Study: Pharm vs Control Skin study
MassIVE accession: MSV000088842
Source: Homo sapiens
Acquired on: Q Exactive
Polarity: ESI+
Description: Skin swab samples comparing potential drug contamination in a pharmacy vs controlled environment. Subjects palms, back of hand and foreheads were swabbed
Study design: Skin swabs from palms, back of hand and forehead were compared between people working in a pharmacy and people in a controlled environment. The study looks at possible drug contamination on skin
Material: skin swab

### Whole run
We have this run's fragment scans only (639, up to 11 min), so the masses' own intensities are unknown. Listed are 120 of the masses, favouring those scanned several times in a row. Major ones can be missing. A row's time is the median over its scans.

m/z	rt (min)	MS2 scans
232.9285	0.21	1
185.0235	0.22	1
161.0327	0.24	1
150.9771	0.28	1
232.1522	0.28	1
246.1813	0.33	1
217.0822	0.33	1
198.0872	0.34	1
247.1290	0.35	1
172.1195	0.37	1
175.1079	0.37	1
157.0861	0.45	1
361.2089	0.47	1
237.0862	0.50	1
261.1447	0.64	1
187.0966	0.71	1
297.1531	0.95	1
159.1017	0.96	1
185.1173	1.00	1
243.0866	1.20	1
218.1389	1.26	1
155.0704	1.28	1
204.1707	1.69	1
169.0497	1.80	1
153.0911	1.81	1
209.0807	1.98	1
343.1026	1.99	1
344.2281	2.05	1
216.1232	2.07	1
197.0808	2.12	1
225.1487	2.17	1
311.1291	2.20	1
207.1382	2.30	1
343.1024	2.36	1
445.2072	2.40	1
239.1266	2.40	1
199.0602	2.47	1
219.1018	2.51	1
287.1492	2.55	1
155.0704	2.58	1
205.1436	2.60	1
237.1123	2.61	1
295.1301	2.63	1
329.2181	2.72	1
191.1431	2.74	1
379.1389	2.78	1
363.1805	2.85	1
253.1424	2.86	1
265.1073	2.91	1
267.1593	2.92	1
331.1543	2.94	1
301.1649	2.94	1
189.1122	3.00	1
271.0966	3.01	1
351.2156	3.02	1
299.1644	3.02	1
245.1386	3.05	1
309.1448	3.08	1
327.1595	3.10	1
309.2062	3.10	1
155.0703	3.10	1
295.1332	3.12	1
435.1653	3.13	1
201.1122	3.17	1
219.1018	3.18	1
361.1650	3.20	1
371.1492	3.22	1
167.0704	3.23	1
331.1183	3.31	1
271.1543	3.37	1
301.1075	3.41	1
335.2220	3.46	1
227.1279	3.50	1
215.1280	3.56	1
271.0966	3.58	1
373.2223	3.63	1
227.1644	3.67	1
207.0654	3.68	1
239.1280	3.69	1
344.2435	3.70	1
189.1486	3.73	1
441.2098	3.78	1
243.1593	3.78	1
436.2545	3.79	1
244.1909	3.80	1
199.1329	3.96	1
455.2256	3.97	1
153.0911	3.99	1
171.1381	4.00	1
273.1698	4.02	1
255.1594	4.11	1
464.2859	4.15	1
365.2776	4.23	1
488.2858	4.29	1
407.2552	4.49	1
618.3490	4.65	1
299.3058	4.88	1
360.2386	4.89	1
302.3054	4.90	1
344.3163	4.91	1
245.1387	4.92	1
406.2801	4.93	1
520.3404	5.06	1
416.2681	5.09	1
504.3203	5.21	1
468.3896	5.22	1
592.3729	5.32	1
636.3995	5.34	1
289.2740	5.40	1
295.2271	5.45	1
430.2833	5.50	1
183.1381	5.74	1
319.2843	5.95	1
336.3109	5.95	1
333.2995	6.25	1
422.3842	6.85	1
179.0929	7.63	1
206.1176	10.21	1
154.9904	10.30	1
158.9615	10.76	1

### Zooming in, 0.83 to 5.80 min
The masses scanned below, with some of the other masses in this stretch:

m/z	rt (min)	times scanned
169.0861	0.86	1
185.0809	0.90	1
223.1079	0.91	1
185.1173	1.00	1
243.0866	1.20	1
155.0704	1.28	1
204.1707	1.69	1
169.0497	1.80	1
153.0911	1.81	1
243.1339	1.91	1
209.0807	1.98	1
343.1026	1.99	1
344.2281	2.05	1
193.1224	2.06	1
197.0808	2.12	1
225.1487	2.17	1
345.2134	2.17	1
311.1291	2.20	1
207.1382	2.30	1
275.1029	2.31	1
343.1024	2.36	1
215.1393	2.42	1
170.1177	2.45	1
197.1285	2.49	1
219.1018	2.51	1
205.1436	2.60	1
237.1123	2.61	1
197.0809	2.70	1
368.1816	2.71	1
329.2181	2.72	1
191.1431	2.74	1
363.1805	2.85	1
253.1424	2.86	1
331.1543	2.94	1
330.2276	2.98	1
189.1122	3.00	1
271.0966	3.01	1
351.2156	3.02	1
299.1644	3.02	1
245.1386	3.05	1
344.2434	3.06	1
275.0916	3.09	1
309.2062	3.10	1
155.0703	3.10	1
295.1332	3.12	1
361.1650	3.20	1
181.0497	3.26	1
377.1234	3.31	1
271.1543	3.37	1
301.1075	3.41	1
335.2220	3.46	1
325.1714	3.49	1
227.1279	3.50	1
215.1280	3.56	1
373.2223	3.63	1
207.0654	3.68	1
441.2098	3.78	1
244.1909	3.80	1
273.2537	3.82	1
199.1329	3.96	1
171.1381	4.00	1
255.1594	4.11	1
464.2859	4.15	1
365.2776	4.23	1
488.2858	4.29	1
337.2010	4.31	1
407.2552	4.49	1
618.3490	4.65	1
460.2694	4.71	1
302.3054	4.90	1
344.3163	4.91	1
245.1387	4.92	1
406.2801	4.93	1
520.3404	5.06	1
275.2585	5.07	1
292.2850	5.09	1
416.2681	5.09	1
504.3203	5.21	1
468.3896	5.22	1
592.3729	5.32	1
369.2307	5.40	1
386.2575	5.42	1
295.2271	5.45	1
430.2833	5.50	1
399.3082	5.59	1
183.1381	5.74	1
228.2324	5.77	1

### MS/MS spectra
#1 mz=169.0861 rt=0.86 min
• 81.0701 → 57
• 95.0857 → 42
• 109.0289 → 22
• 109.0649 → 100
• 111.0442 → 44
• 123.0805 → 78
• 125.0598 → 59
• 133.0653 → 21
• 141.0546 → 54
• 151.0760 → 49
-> C9H13O3+; most likely C9H12O3 as [M+H]+. No structure assigned. Estimated probability 0.74.
Chance of each structure for C9H12O3 [M+H]+: 3-methyl-2-(3-oxobutyl)-2H-furan-5-one, CC(=O)CCC1OC(=O)C=C1C: 0.24; CC(=O)CCC1=C(C)COC1=O (in silico): 0.08; 3,5-dimethyl-5-(2-oxopropyl)furan-2-one, CC(=O)CC1(C)C=C(C)C(=O)O1: 0.05; 2-(3-oxobutyl)cyclopentane-1,3-dione, CC(=O)CCC1C(=O)CCC1=O: 0.03; something else: 0.60
Peak formulas, by exact mass: 151.0760 C9H11O2+ (H2O lost); 141.0546 C7H9O3+ (C2H4 lost); 133.0653 C9H9O+ (2 H2O lost); 125.0598 C7H9O2+ (C2H4O lost); 123.0805 C8H11O+ (CH2O2 lost); 111.0442 C6H7O2+ (C3H6O lost); 109.0649 C7H9O+ (C2H4O2 lost); 109.0289 C6H5O2+ (C3H8O lost); 95.0857 C7H11+ (C2H2O3 lost); 81.0701 C6H9+ (C3H4O3 lost)

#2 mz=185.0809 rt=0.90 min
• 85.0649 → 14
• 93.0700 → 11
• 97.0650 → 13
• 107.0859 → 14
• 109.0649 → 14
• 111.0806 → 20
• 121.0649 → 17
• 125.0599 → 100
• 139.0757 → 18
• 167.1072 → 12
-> C9H13O4+; most likely C9H12O4 as [M+H]+. No structure assigned. Estimated probability 0.86.
Peak formulas, by exact mass: 139.0757 C8H11O2+ (CH2O2 lost); 125.0599 C7H9O2+ (C2H4O2 lost); 121.0649 C8H9O+ (CH2O2 + H2O lost); 111.0806 C7H11O+ (C2H2O3 lost); 109.0649 C7H9O+ (C2H4O3 lost); 107.0859 C8H11+ (CH2O4 lost); 97.0650 C6H9O+ (C3H4O3 lost); 93.0700 C7H9+ (C2H4O4 lost); 85.0649 C5H9O+ (C4H4O3 lost)

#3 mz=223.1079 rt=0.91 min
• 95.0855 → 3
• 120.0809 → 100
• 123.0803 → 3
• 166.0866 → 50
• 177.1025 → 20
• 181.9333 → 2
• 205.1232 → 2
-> [M+H]+ of C11H14N2O3: Glycyl-phenylalanine, NCC(=O)NC(Cc1ccccc1)C(=O)O, or an isomer much like it. Estimated probability 0.93. Likely class: Carboxylic acids and derivatives.
Peak formulas, by exact mass: 177.1025 C10H13N2O+ (CH2O2 lost); 166.0866 C9H12NO2+ (C2H3NO lost); 120.0809 C8H10N+ (C3H5NO3 lost)

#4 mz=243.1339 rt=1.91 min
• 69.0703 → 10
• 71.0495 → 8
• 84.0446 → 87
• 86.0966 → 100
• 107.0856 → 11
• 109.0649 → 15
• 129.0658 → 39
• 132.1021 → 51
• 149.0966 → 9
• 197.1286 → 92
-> C11H19N2O4+; most likely C11H18N2O4 as [M+H]+. No structure assigned. Estimated probability 0.90. Likely class: Carboxylic acids and derivatives.
Chance of each structure for C11H18N2O4 [M+H]+: Pyroglutamylleucine, CC(C)CC(NC(=O)C1CCC(=O)N1)C(=O)O: 0.13; CC(C)CC1NC(=O)C(CCC(=O)O)NC1=O: 0.03; something else: 0.84
Peak formulas, by exact mass: 197.1286 C10H17N2O2+ (CH2O2 lost); 149.0966 C10H13O+ (CH6N2O3 lost); 132.1021 C6H14NO2+ (C5H5NO2 lost); 129.0658 C5H9N2O2+ (C6H10O2 lost); 109.0649 C7H9O+ (C4H10N2O3 lost); 107.0856 C8H11+ (C3H8N2O4 lost); 86.0966 C5H12N+ (C6H7NO4 lost); 84.0446 C4H6NO+ (C7H13NO3 lost); 71.0495 C4H7O+ (C7H12N2O3 lost); 69.0703 C5H9+ (C6H10N2O4 lost)

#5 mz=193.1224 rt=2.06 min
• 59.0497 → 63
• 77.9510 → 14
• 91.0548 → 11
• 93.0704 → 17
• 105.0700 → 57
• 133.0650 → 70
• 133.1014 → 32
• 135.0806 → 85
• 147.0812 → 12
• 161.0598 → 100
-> The ion is C12H17O2+. Estimated probability 0.99.
Peak formulas, by exact mass: 147.0812 C10H11O+ (C2H6O lost); 135.0806 C9H11O+ (C3H6O lost); 133.1014 C10H13+ (C2H4O2 lost); 133.0650 C9H9O+ (C3H8O lost); 105.0700 C8H9+ (C4H8O2 lost); 93.0704 C7H9+ (C5H8O2 lost); 91.0548 C7H7+ (C5H10O2 lost); 59.0497 C3H7O+ (C9H10O lost)

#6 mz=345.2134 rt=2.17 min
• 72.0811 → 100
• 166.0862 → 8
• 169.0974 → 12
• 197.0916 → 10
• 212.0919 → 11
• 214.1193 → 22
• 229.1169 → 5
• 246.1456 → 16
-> C15H29N4O5+; most likely C15H28N4O5 as [M+H]+. No structure assigned. Estimated probability 1.00.
Peak formulas, by exact mass: 246.1456 C10H20N3O4+ (C5H9NO lost); 214.1193 C9H16N3O3+ (C6H13NO2 lost); 212.0919 C10H14NO4+ (C5H15N3O lost); 197.0916 C9H13N2O3+ (C6H16N2O2 lost); 169.0974 C8H13N2O2+ (C7H16N2O3 lost); 166.0862 C9H12NO2+ (C6H17N3O3 lost); 72.0811 C4H10N+

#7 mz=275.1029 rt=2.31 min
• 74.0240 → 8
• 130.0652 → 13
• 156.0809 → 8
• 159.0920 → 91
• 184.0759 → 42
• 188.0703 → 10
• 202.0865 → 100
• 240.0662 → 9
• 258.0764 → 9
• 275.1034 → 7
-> Level 4: C14H14N2O4 | [M+H]+.
Peak formulas, by exact mass: 275.1034 precursor; 258.0764 C14H12NO4+ (NH3 lost); 240.0662 C14H10NO3+ (H2O + NH3 lost); 202.0865 C12H12NO2+ (C2H3NO2 lost); 188.0703 C11H10NO2+ (C3H5NO2 lost); 184.0759 C12H10NO+ (C2H5NO3 lost); 159.0920 C10H11N2+ (C4H4O4 lost); 156.0809 C11H10N+ (C3H5NO4 lost); 130.0652 C9H8N+ (C5H7NO4 lost); 74.0240 C2H4NO2+

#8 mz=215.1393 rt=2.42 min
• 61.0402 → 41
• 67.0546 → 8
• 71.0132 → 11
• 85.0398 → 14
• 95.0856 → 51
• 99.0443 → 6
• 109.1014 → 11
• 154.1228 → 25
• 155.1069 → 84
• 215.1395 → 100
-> Tentatively Dethiobiotin, CC1NC(=O)NC1CCCCCC(=O)O (C10H18N2O3, [M+H]+). Estimated probability 0.59.
Chance of each structure for C10H18N2O3 [M+H]+: Dethiobiotin, CC1NC(=O)NC1CCCCCC(=O)O: 0.59; something else: 0.41
Peak formulas, by exact mass: 215.1395 precursor; 155.1069 C9H15O2+ (CH4N2O lost); 154.1228 C9H16NO+ (CH3NO2 lost); 109.1014 C8H13+ (C2H6N2O3 lost); 99.0443 C5H7O2+ (C5H12N2O lost); 95.0856 C7H11+ (C3H8N2O3 lost); 85.0398 C3H5N2O+ (C7H14O2 lost); 71.0132 C3H3O2+ (C7H16N2O lost); 67.0546 C5H7+ (C5H12N2O3 lost)

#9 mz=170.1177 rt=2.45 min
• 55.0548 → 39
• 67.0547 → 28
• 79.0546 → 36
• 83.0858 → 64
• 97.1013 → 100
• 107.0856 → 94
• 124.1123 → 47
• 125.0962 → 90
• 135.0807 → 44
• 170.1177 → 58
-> Level 3: related to the [M+H-H2O]+ ion of Azelaic acid, O=C(O)CCCCCCCC(=O)O, with +HN -O (-0.9840 Da). 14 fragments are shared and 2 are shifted. That gives C9H16NO2+. Treat the relationship as a lead only.
Peak formulas, by exact mass: 170.1177 precursor; 135.0807 C9H11O+ (H2O + NH3 lost); 125.0962 C8H13O+ (CH3NO lost); 124.1123 C8H14N+ (CH2O2 lost); 107.0856 C8H11+ (CH5NO2 lost); 97.1013 C7H13+ (C2H3NO2 lost); 83.0858 C6H11+ (C3H5NO2 lost); 79.0546 C6H7+ (C3H9NO2 lost); 67.0547 C5H7+ (C4H9NO2 lost); 55.0548 C4H7+ (C5H9NO2 lost)

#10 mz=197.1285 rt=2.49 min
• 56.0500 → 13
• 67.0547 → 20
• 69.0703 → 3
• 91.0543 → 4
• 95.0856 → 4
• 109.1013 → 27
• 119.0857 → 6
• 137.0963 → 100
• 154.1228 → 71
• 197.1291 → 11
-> Elutes with scan 8, and the two masses fit one molecule, C10H18N2O3, as [M+H]+ there and [M+H-H2O]+ here. That would make the ion C10H17N2O2+.
Peak formulas, by exact mass: 197.1291 precursor; 154.1228 C9H16NO+ (HNCO lost); 137.0963 C9H13O+ (CH4N2O lost); 119.0857 C9H11+ (CH6N2O2 lost); 109.1013 C8H13+ (C2H4N2O2 lost); 95.0856 C7H11+ (C3H6N2O2 lost); 67.0547 C5H7+ (C5H10N2O2 lost); 56.0500 C3H6N+ (C7H11NO2 lost)

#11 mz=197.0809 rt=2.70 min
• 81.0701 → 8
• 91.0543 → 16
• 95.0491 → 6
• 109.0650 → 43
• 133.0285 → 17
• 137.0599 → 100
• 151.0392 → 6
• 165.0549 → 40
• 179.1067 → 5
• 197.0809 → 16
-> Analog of 2,6-Dimethoxy-4-methylphenol (COc1cc(C)cc(OC)c1O); mass difference +27.9949, +CO. 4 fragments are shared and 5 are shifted. So [M+H]+ of C10H12O4. The formula is firmer than the structure.
Peak formulas, by exact mass: 197.0809 precursor; 165.0549 C9H9O3+ (CH4O lost); 137.0599 C8H9O2+ (C2H4O2 lost); 109.0650 C7H9O+ (C3H4O3 lost); 95.0491 C6H7O+ (C4H6O3 lost); 91.0543 C7H7+ (C3H6O4 lost); 81.0701 C6H9+ (C4H4O4 lost)

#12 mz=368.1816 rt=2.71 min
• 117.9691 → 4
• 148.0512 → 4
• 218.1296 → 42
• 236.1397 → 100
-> C17H26N3O6+; most likely C17H25N3O6 as [M+H]+. No structure assigned. Estimated probability 0.97. Likely class: Pyrimidine nucleosides.
Chance of each structure for C17H25N3O6 [M+H]+: CCCCCC(O)c1cnc2ccn(C3OC(CO)C(O)C3O)c(=O)n12 (in silico): 0.15; something else: 0.85
Peak formulas, by exact mass: 236.1397 C12H18N3O2+ (C5H8O4 lost); 218.1296 C12H16N3O+ (C5H10O5 lost); 148.0512 C7H6N3O+

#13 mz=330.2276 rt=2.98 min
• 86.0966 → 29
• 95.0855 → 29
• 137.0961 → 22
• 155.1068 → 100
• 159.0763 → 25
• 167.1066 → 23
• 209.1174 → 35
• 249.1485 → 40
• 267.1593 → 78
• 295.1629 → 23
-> The ion is C17H32NO5+. Estimated probability 0.93.
Peak formulas, by exact mass: 267.1593 C15H23O4+; 249.1485 C15H21O3+; 167.1066 C10H15O2+ (C7H17NO3 lost); 155.1068 C9H15O2+ (C8H17NO3 lost); 137.0961 C9H13O+ (C8H19NO4 lost); 95.0855 C7H11+

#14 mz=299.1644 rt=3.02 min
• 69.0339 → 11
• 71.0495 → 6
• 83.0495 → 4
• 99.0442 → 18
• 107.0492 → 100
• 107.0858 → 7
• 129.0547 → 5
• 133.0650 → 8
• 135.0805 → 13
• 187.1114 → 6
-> The ion is C19H23O3+. Estimated probability 1.00.
Peak formulas, by exact mass: 187.1114 C13H15O+ (C6H8O2 lost); 135.0805 C9H11O+ (C10H12O2 lost); 133.0650 C9H9O+ (C10H14O2 lost); 129.0547 C6H9O3+ (C13H14 lost); 107.0858 C8H11+ (C11H12O3 lost); 107.0492 C7H7O+ (C12H16O2 lost); 99.0442 C5H7O2+; 83.0495 C5H7O+; 71.0495 C4H7O+; 69.0339 C4H5O+

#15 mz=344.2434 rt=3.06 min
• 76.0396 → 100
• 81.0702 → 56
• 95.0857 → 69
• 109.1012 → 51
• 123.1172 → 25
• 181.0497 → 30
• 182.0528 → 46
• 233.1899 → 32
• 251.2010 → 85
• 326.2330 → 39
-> C18H34NO5+; most likely C18H33NO5 as [M+H]+. No structure assigned. Estimated probability 0.96.
Chance of each structure for C18H33NO5 [M+H]+: O=C(O)CNC(=O)CCCCCCCCC(=O)CCCCCCO (in silico): 0.09; 16-(carboxymethylamino)-16-oxohexadecanoic acid, O=C(O)CCCCCCCCCCCCCCC(=O)NCC(=O)O (in silico): 0.03; something else: 0.88
Peak formulas, by exact mass: 326.2330 C18H32NO4+ (H2O lost); 251.2010 C16H27O2+ (C2H7NO3 lost); 233.1899 C16H25O+; 181.0497 C9H9O4+; 123.1172 C9H15+; 109.1012 C8H13+; 95.0857 C7H11+; 81.0702 C6H9+; 76.0396 C2H6NO2+

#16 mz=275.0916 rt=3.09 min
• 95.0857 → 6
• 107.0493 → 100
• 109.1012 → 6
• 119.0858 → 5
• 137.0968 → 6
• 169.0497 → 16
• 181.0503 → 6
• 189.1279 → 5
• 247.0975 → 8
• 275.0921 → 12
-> C15H15O5+; most likely C15H14O5 as [M+H]+. No structure assigned. Estimated probability 0.93.
Peak formulas, by exact mass: 275.0921 precursor; 247.0975 C14H15O4+ (CO lost); 181.0503 C9H9O4+ (C6H6O lost); 169.0497 C8H9O4+ (C7H6O lost); 119.0858 C9H11+ (C6H4O5 lost); 107.0493 C7H7O+ (C8H8O4 lost); 95.0857 C7H11+ (C8H4O5 lost)

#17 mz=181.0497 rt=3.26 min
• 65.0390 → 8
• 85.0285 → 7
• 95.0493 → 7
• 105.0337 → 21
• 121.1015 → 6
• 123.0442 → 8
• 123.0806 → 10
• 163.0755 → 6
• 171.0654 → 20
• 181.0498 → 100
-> The ion is C9H9O4+. Estimated probability 1.00.
Peak formulas, by exact mass: 181.0498 precursor; 123.0442 C7H7O2+ (C2H2O2 lost); 105.0337 C7H5O+ (C2H4O3 lost); 95.0493 C6H7O+ (C3H2O3 lost); 85.0285 C4H5O2+ (C5H4O2 lost); 65.0390 C5H5+ (C4H4O4 lost)

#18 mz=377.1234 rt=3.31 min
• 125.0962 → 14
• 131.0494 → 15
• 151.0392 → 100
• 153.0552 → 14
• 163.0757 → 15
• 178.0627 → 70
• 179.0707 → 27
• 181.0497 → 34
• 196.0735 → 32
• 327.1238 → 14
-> C19H21O8+; most likely C19H20O8 as [M+H]+. No structure assigned. Estimated probability 0.83.
Peak formulas, by exact mass: 196.0735 C10H12O4+•; 181.0497 C9H9O4+ (C10H12O4 lost); 179.0707 C10H11O3+ (C9H10O5 lost); 178.0627 C10H10O3+•; 163.0757 C10H11O2+; 153.0552 C8H9O3+; 151.0392 C8H7O3+; 131.0494 C9H7O+; 125.0962 C8H13O+

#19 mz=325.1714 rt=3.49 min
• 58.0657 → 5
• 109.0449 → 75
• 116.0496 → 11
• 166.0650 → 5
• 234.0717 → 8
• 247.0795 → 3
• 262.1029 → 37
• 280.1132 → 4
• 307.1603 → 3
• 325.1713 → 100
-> Neutral formula C20H21FN2O ([M+H]+); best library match Citalopram, SMILES CN(C)CCCC1(c2ccc(F)cc2)OCc2cc(C#N)ccc21.
Peak formulas, by exact mass: 325.1713 precursor; 307.1603 C20H20FN2+ (H2O lost); 280.1132 C18H15FNO+ (C2H7N lost); 262.1029 C18H13FN+; 166.0650 C12H8N+ (C8H14FNO lost); 116.0496 C8H6N+; 109.0449 C7H6F+ fluorobenzyl; 58.0657 C3H8N+ dimethyliminium

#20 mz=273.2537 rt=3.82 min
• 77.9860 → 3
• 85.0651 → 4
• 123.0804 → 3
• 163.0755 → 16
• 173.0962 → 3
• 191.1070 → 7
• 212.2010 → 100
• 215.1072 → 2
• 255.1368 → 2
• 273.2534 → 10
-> The ion is C15H33N2O2+. Estimated probability 0.97.
Peak formulas, by exact mass: 273.2534 precursor; 212.2010 C13H26NO+ (C2H7NO lost); 85.0651 C5H9O+ (C10H24N2O lost)

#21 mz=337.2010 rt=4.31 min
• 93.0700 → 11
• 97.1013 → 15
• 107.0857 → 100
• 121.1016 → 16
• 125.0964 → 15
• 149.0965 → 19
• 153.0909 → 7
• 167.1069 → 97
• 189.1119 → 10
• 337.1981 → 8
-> The ion is C19H29O5+. Estimated probability 0.99.
Peak formulas, by exact mass: 337.1981 precursor; 189.1119 C9H17O4+ (C10H12O lost); 167.1069 C10H15O2+ (C9H14O3 lost); 153.0909 C9H13O2+ (C10H16O3 lost); 149.0965 C10H13O+ (C9H16O4 lost); 125.0964 C8H13O+; 121.1016 C9H13+; 107.0857 C8H11+; 97.1013 C7H13+; 93.0700 C7H9+

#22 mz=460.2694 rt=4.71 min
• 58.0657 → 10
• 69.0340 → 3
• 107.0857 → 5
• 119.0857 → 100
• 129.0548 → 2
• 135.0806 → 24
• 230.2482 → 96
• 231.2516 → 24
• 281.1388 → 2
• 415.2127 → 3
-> Ion formula probably C26H38NO6+. This scan alone may not settle the call. Estimated probability 0.79.
Peak formulas, by exact mass: 230.2482 C14H32NO+; 135.0806 C9H11O+; 119.0857 C9H11+; 107.0857 C8H11+; 58.0657 C3H8N+

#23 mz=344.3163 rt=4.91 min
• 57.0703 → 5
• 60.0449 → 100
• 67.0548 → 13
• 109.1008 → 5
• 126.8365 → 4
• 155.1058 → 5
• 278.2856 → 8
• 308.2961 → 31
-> C20H42NO3+; most likely C20H41NO3 as [M+H]+. No structure assigned. Estimated probability 0.94.
Peak formulas, by exact mass: 308.2961 C20H38NO+ (2 H2O lost); 278.2856 C19H36N+; 109.1008 C8H13+; 67.0548 C5H7+; 60.0449 C2H6NO+; 57.0703 C4H9+

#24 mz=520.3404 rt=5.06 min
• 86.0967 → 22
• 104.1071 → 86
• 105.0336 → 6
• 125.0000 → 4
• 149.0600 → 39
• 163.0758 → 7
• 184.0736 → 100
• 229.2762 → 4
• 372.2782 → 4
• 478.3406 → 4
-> LPC 18:2, C26H50NO7P, [M+H]+; lysophosphatidylcholine by its class-specific fragments.
Peak formulas, by exact mass: 184.0736 C5H15NO4P+; 163.0758 C10H11O2+; 149.0600 C9H9O2+; 125.0000 C2H6O4P+; 105.0336 C7H5O+; 104.1071 C5H14NO+; 86.0967 C5H12N+

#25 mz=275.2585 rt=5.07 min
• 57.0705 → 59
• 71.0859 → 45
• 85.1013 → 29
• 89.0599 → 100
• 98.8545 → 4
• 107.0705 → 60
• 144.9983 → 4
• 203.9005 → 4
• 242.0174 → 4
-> Tentatively 2-(2-dodecoxyethoxy)ethanol, CCCCCCCCCCCCOCCOCCO or a related isomer (C16H34O3, [M+H]+). Estimated probability 0.51. Likely class: Organooxygen compounds.
Chance of each structure for C16H34O3 [M+H]+: 2-(2-dodecoxyethoxy)ethanol, CCCCCCCCCCCCOCCOCCO: 0.45; something else: 0.55
Peak formulas, by exact mass: 107.0705 C4H11O3+ (C12H24 lost); 85.1013 C6H13+ (C10H22O3 lost); 71.0859 C5H11+; 57.0705 C4H9+

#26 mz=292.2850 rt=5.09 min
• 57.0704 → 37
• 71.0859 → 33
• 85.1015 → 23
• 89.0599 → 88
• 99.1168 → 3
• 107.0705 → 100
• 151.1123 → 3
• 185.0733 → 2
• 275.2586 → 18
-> Comes out with scan 25, and together they fit one molecule, C16H34O3, as [M+H]+ there and [M+NH4]+ here. That would make the ion C16H38NO3+.
Chance of each structure for C16H34O3 [M+NH4]+: 2-(2-dodecoxyethoxy)ethanol, CCCCCCCCCCCCOCCOCCO: 0.46; 2-[2-(10-methylundecoxy)ethoxy]ethanol, CC(C)CCCCCCCCCOCCOCCO: 0.04; 2-[2-(9-methylundecoxy)ethoxy]ethanol, CCC(C)CCCCCCCCOCCOCCO: 0.03; something else: 0.47
Peak formulas, by exact mass: 275.2586 C16H35O3+ (NH3 lost); 107.0705 C4H11O3+ (C12H27N lost); 85.1015 C6H13+; 71.0859 C5H11+; 57.0704 C4H9+

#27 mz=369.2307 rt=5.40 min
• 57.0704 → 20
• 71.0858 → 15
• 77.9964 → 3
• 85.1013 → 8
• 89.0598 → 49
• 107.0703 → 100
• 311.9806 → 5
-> Tentatively 2-(2-tridecoxyethoxy)ethyl hydrogen sulfate, CCCCCCCCCCCCCOCCOCCOS(=O)(=O)O or a related isomer (C17H36O6S, [M+H]+). Estimated probability 0.65. Likely class: Organic sulfuric acids and derivatives.
Peak formulas, by exact mass: 107.0703 C4H11O3+; 89.0598 C4H9O2+; 85.1013 C6H13+; 71.0858 C5H11+; 57.0704 C4H9+

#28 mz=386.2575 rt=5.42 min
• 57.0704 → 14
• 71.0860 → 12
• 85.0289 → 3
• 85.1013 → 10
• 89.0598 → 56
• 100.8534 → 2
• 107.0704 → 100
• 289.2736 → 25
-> Appears at about the same time as scan 27, and together they fit one molecule, C17H36O6S, as [M+H]+ there and [M+NH4]+ here. Tentatively 2-(2-tridecoxyethoxy)ethyl hydrogen sulfate, CCCCCCCCCCCCCOCCOCCOS(=O)(=O)O or a related isomer (C17H36O6S, [M+NH4]+). Estimated probability 0.60.
Peak formulas, by exact mass: 289.2736 C17H37O3+ (H3NO3S lost); 107.0704 C4H11O3+; 89.0598 C4H9O2+; 85.1013 C6H13+; 71.0860 C5H11+; 57.0704 C4H9+

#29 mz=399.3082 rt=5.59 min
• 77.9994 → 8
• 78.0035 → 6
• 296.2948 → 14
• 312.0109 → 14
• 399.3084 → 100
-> The ion is C21H44NaO5+. Another ion of the same compound would help confirm this.

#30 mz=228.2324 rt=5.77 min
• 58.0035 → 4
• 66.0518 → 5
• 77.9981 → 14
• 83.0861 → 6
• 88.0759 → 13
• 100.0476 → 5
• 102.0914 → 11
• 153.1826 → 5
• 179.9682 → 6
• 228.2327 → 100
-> C14H30NO+; most likely C14H29NO as [M+H]+. No structure assigned.

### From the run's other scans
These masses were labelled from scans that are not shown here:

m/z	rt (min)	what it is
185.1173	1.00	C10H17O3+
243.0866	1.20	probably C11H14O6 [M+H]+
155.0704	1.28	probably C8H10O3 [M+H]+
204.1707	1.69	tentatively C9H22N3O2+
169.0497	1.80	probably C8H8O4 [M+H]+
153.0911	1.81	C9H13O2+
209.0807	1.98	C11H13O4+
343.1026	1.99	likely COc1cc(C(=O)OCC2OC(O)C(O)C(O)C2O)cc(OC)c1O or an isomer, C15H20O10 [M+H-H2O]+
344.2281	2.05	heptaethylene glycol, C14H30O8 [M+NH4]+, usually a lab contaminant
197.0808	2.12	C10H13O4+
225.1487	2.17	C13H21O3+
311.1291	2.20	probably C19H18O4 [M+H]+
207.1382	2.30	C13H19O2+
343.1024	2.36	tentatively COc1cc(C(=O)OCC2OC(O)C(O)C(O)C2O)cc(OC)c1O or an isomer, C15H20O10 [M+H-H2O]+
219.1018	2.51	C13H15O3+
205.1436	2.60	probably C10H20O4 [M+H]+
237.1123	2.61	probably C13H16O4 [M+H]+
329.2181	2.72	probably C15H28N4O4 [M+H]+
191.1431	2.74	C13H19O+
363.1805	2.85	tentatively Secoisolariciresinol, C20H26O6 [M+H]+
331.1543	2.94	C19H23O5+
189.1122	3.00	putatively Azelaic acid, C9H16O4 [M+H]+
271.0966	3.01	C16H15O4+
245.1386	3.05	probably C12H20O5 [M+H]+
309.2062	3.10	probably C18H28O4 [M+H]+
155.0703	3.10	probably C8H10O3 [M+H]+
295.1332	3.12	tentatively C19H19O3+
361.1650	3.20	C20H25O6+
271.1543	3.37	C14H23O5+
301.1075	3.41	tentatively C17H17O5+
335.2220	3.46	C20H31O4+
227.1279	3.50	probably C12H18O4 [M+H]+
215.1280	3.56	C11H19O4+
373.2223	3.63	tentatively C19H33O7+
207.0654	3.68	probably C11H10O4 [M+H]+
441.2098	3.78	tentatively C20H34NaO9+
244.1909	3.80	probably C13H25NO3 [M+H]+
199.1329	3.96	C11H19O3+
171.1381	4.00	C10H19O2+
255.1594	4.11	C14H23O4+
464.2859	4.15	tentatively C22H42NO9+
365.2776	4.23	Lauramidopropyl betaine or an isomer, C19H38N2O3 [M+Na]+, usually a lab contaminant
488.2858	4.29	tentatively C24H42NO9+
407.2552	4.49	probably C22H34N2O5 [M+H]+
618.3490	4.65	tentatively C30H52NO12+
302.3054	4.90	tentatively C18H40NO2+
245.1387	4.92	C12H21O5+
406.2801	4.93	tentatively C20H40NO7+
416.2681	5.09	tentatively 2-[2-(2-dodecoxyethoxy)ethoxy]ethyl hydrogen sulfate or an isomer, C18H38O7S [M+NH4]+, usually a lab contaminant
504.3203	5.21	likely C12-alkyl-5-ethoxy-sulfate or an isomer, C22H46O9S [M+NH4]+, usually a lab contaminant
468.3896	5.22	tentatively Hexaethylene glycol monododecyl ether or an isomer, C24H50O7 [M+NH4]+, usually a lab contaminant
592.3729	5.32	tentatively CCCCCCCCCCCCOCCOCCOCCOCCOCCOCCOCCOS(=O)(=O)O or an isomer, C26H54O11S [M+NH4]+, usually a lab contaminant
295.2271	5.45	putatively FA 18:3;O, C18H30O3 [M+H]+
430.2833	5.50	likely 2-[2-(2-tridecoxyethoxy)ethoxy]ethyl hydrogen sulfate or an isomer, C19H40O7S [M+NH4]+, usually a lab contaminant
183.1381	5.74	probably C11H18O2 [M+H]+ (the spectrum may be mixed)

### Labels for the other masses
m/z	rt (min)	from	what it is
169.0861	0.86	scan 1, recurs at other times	probably C9H12O3 [M+H]+ (perhaps background, or a peak's tail)
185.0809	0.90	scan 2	probably C9H12O4 [M+H]+
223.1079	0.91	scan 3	Glycyl-phenylalanine or an isomer, C11H14N2O3 [M+H]+
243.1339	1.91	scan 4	probably C11H18N2O4 [M+H]+
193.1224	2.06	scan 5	C12H17O2+
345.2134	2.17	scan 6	probably C15H28N4O5 [M+H]+
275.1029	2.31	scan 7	probably C14H14N2O4 [M+H]+
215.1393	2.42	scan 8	tentatively Dethiobiotin, C10H18N2O3 [M+H]+
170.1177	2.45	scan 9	C9H16NO2+
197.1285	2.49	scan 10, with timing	probably [M+H-H2O]+ of the molecule that gives 215.1393 (tentatively Dethiobiotin)
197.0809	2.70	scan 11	probably C10H12O4 [M+H]+
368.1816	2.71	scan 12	probably C17H25N3O6 [M+H]+
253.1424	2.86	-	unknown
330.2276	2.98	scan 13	C17H32NO5+
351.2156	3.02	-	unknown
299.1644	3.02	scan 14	C19H23O3+
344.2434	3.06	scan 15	probably C18H33NO5 [M+H]+
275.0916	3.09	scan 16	probably C15H14O5 [M+H]+
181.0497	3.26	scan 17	C9H9O4+
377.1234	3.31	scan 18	probably C19H20O8 [M+H]+
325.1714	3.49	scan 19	putatively Citalopram, C20H21FN2O [M+H]+
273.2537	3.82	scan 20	C15H33N2O2+
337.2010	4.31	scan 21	C19H29O5+
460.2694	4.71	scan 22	tentatively C26H38NO6+
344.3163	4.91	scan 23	probably C20H41NO3 [M+H]+
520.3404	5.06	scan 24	LPC 18:2, C26H50NO7P [M+H]+
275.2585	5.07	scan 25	tentatively 2-(2-dodecoxyethoxy)ethanol or an isomer, C16H34O3 [M+H]+, usually a lab contaminant
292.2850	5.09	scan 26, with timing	probably [M+NH4]+ of the molecule that gives 275.2585 (tentatively 2-(2-dodecoxyethoxy)ethanol or an isomer), usually a lab contaminant
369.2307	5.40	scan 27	tentatively 2-(2-tridecoxyethoxy)ethyl hydrogen sulfate or an isomer, C17H36O6S [M+H]+, usually a lab contaminant
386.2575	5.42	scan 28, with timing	probably [M+NH4]+ of the molecule that gives 369.2307 (tentatively 2-(2-tridecoxyethoxy)ethyl hydrogen sulfate or an isomer), usually a lab contaminant
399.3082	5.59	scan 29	probably C21H44NaO5+
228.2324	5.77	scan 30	probably C14H29NO [M+H]+

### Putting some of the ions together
- At 2.42 min, 2 masses probably come from one molecule, tentatively Dethiobiotin (C10H18N2O3): 215.1393 [M+H]+ and 197.1285 [M+H-H2O]+.
- At 5.07 min, 2 masses probably come from one molecule, tentatively 2-(2-dodecoxyethoxy)ethanol or an isomer (C16H34O3), usually a lab contaminant: 275.2585 [M+H]+ and 292.2850 [M+NH4]+.
- At 5.40 min, 2 masses probably come from one molecule, tentatively 2-(2-tridecoxyethoxy)ethyl hydrogen sulfate or an isomer (C17H36O6S), usually a lab contaminant: 369.2307 [M+H]+ and 386.2575 [M+NH4]+.